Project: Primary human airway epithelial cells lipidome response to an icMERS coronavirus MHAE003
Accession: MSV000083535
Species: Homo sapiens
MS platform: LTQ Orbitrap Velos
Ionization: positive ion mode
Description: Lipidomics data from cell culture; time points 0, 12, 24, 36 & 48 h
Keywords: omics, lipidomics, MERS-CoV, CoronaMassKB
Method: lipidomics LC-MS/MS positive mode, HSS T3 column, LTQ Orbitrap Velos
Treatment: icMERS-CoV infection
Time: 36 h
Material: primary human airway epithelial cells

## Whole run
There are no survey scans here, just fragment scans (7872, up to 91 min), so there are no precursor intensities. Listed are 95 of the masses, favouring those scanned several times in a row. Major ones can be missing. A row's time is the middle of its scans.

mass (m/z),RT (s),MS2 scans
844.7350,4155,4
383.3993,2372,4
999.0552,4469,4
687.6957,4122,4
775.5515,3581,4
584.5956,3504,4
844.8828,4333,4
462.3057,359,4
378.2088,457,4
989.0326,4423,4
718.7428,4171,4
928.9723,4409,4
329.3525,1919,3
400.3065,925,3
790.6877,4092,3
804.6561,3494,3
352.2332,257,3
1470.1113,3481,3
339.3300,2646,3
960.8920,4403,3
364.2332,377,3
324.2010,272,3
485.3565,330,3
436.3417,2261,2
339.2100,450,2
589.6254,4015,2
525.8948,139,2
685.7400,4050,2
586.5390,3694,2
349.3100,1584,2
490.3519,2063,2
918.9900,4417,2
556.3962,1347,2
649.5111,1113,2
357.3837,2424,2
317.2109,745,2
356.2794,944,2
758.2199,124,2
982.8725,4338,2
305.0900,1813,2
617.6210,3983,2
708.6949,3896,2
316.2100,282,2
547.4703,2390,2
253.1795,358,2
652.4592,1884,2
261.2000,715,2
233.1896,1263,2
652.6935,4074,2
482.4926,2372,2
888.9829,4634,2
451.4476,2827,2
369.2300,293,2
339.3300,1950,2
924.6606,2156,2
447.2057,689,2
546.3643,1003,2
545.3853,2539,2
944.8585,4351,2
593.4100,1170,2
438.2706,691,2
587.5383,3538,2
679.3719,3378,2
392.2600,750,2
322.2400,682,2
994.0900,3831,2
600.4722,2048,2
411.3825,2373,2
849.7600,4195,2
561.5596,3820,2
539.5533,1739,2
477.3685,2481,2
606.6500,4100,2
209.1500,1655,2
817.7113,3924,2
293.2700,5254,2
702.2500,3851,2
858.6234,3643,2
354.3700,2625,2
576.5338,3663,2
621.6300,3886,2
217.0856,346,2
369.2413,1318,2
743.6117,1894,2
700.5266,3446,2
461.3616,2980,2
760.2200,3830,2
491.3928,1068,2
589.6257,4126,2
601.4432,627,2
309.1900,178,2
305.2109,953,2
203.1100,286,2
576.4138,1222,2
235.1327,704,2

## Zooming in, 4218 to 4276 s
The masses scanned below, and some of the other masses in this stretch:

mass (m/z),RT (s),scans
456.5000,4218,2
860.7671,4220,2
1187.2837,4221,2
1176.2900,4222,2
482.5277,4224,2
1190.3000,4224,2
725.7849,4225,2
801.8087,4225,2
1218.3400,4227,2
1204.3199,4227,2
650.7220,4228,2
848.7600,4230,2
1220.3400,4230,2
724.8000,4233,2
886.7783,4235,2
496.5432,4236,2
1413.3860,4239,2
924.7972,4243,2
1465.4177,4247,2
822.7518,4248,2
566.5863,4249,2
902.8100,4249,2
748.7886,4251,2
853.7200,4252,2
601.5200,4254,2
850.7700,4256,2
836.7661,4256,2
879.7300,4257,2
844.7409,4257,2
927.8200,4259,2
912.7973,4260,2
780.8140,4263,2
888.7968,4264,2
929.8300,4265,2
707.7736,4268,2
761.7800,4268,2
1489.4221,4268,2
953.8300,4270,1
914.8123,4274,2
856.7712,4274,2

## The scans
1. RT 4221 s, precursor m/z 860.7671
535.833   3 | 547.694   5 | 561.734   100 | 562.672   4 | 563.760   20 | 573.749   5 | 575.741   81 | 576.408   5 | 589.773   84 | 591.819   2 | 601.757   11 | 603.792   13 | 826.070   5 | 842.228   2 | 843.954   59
Ion formula probably C54H102NO6+.

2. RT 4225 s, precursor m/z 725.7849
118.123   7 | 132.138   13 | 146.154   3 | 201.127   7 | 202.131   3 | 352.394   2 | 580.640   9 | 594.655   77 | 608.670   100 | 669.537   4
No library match. Formula: undetermined. Fragments with one fitting formula: 132.138 C7H18NO+, 118.123 C6H16NO+.

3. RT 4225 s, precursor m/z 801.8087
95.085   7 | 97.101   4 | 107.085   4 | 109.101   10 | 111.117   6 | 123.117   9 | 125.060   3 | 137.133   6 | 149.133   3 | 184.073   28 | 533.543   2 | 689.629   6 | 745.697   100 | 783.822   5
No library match. Formula: undetermined. Fragments with one fitting formula: 137.133 C10H17+, 123.117 C9H15+, 111.117 C8H15+, 109.101 C8H13+, 95.085 C7H11+.

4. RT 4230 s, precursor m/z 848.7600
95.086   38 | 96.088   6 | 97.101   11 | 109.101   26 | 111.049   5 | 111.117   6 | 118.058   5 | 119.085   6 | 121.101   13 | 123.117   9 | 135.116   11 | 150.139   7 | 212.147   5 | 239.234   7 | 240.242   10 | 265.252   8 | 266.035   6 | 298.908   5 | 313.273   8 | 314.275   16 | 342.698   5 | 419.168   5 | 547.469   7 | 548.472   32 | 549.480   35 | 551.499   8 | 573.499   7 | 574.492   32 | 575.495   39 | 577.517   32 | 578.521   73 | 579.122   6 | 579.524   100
Ion formula probably C53H100NO6+. What was isolated is the M+2 isotope of that ion. (p = 0.79)

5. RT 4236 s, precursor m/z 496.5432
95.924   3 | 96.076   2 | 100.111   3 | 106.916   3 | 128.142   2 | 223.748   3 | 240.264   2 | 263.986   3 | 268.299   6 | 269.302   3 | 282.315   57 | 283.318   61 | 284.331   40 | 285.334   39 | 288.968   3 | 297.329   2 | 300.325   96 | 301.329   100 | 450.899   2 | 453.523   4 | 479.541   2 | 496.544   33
Ion formula probably C33H70NO+.

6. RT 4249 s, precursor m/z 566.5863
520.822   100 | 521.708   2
Ion formula C37H76NO2+; adduct and structure open. A better scan would help confirm this. Some main peaks are unassigned, so the spectrum may be mixed.

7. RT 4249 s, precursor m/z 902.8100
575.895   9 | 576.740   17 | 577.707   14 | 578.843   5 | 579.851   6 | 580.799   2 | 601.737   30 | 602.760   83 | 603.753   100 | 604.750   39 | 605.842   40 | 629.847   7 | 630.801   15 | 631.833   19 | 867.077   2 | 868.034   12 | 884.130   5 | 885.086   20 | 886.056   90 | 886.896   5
Ion formula probably C57H108NO6+. A better scan would help confirm this.

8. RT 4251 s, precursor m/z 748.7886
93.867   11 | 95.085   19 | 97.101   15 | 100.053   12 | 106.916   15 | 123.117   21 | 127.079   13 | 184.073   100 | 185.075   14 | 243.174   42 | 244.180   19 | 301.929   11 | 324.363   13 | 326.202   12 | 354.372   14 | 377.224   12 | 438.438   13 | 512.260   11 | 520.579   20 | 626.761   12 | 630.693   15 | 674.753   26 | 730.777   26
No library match. Formula: undetermined. Losses from the precursor: H2O to 730.777. Fragments with one fitting formula: 123.117 C9H15+, 97.101 C7H13+, 95.085 C7H11+.

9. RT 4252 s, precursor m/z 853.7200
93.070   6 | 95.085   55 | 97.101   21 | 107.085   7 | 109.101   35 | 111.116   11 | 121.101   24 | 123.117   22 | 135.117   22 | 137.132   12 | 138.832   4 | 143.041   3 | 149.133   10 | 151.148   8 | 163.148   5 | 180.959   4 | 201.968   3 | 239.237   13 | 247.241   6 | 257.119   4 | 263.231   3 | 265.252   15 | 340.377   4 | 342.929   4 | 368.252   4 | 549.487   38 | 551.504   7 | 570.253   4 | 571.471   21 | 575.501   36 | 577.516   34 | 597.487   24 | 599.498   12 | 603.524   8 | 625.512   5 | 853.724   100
C53H98NaO6+; most likely C53H98O6 as [M+Na]+. No structure assigned. A better scan would help confirm this. (p = 0.88).
Peak assignments: m/z 93.070 C7H9+; m/z 95.085 C7H11+; m/z 97.101 C7H13+; m/z 107.085 C8H11+; m/z 109.101 C8H13+; m/z 111.116 C8H15+; m/z 121.101 C9H13+; m/z 123.117 C9H15+; m/z 135.117 C10H15+; m/z 137.132 C10H17+; m/z 149.133 C11H17+; m/z 151.148 C11H19+; m/z 163.148 C12H19+; m/z 239.237 C16H31O+; m/z 247.241 C18H31+; m/z 265.252 C18H33O+; m/z 597.487 C37H66NaO4+; m/z 599.498 C37H68NaO4+; m/z 853.724 C53H98NaO6+ precursor

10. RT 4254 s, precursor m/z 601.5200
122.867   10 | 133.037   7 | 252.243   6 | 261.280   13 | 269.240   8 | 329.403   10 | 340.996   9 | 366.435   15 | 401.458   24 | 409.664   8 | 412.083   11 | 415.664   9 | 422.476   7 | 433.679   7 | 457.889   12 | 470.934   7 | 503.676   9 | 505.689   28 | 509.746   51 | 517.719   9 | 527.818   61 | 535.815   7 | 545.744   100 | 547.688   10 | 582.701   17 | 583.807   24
Ion formula probably C39H69O4+. A better scan would help confirm this.

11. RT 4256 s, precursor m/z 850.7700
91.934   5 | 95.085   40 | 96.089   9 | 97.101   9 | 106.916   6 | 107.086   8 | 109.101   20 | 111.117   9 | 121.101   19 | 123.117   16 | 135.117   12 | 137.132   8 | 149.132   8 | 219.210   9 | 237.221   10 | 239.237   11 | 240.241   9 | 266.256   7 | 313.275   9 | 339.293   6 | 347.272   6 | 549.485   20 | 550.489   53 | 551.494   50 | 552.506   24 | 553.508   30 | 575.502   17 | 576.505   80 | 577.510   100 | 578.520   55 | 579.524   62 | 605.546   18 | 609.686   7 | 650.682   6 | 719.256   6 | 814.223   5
Ion formula probably C53H102NO6+. What was isolated is the M+2 isotope of that ion. (p = 0.67)

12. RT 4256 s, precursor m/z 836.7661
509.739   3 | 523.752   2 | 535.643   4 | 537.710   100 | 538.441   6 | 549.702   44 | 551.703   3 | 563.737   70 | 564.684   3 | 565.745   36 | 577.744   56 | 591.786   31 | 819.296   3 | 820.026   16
Ion formula C52H102NO6+; adduct and structure open. A better scan would help confirm this.

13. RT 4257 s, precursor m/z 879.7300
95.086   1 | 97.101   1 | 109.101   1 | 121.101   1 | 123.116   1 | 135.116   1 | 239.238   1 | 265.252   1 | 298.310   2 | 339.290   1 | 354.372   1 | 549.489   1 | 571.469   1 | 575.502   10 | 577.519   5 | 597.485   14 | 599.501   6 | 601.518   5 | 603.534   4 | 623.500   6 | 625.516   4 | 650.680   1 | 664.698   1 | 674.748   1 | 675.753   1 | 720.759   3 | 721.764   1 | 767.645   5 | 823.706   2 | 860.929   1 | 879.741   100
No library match. Formula: undetermined. Fragments with one fitting formula: 135.116 C10H15+, 121.101 C9H13+, 109.101 C8H13+, 97.101 C7H13+, 95.086 C7H11+.

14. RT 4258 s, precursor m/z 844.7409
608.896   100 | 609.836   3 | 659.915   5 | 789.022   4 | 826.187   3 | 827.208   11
Ion formula probably C53H98NO6+. A better scan would help confirm this. Some main peaks are unassigned, so the spectrum may be mixed.

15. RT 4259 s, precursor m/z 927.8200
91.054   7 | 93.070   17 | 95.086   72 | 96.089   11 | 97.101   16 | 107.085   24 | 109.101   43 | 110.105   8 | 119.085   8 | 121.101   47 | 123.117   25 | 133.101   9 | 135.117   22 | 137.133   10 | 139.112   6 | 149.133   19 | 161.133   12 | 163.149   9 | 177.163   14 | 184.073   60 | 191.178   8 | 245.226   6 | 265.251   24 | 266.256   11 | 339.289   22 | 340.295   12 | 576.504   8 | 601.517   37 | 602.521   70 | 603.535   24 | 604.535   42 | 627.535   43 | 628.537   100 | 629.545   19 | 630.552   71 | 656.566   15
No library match. Formula: undetermined. Fragments with one fitting formula: 163.149 C12H19+, 161.133 C12H17+, 149.133 C11H17+, 137.133 C10H17+, 135.117 C10H15+, 133.101 C10H13+, 123.117 C9H15+, 121.101 C9H13+, 119.085 C9H11+, 109.101 C8H13+, 107.085 C8H11+, 97.101 C7H13+, 95.086 C7H11+, 93.070 C7H9+, 91.054 C7H7+.

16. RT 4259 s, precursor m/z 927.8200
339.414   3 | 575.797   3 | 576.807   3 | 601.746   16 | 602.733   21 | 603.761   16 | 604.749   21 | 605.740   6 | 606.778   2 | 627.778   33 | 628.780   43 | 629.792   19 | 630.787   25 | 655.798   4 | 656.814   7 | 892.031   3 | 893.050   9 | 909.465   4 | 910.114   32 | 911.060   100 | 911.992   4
Ion formula probably C59H108NO6+. What was isolated is the M+1 isotope of that ion.

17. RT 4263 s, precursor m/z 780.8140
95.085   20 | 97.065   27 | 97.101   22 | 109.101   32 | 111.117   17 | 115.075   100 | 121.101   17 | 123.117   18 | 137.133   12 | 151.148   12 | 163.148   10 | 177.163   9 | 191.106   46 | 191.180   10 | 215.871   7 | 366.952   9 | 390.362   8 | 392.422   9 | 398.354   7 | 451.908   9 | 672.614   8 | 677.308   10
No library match. Formula: undetermined. Fragments with one fitting formula: 163.148 C12H19+, 151.148 C11H19+, 137.133 C10H17+, 123.117 C9H15+, 121.101 C9H13+, 111.117 C8H15+, 109.101 C8H13+, 97.101 C7H13+, 95.085 C7H11+.

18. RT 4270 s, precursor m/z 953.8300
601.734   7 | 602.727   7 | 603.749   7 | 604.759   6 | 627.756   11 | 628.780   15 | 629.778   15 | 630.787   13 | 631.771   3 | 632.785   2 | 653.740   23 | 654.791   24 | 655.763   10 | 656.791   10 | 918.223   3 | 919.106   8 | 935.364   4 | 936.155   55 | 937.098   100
Ion formula probably C61H110NO6+. What was isolated is the M+1 isotope of that ion.

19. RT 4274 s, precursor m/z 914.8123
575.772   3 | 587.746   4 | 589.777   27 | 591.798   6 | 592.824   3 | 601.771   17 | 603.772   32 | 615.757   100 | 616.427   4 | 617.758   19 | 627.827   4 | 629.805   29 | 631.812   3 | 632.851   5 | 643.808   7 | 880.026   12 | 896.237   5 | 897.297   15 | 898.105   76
Ion formula probably C58H108NO6+.

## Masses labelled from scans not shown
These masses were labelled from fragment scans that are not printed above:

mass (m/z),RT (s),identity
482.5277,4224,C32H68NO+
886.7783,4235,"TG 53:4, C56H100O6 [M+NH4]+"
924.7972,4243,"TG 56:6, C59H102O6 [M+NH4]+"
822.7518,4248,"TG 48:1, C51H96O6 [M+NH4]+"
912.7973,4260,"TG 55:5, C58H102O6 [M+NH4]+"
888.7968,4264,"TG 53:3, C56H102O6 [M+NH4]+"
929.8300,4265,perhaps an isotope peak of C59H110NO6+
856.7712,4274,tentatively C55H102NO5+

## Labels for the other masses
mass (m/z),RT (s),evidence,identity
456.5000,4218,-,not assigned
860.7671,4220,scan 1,tentatively C54H102NO6+
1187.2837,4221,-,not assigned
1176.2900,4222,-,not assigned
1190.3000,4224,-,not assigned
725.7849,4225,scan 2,not assigned
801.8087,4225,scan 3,not assigned
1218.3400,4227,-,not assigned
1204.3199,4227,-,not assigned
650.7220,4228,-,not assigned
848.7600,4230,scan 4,perhaps an isotope peak of C53H100NO6+
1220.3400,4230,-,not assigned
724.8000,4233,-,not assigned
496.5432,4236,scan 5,tentatively C33H70NO+
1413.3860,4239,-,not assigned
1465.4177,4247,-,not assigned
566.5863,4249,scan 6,probably C37H76NO2+ (the spectrum may be mixed)
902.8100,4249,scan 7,tentatively C57H108NO6+
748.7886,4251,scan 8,not assigned
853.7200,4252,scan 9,probably C53H98O6 [M+Na]+
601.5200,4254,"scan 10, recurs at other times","tentatively C39H69O4+ (perhaps background, or a peak's tail)"
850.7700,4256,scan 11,perhaps an isotope peak of C53H102NO6+
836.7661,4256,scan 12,probably C52H102NO6+
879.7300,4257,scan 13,not assigned
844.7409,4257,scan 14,tentatively C53H98NO6+ (the spectrum may be mixed)
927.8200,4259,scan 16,perhaps an isotope peak of C59H108NO6+
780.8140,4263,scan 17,not assigned
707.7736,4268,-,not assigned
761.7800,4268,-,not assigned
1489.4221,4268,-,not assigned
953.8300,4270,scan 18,perhaps an isotope peak of C61H110NO6+
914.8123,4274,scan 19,tentatively C58H108NO6+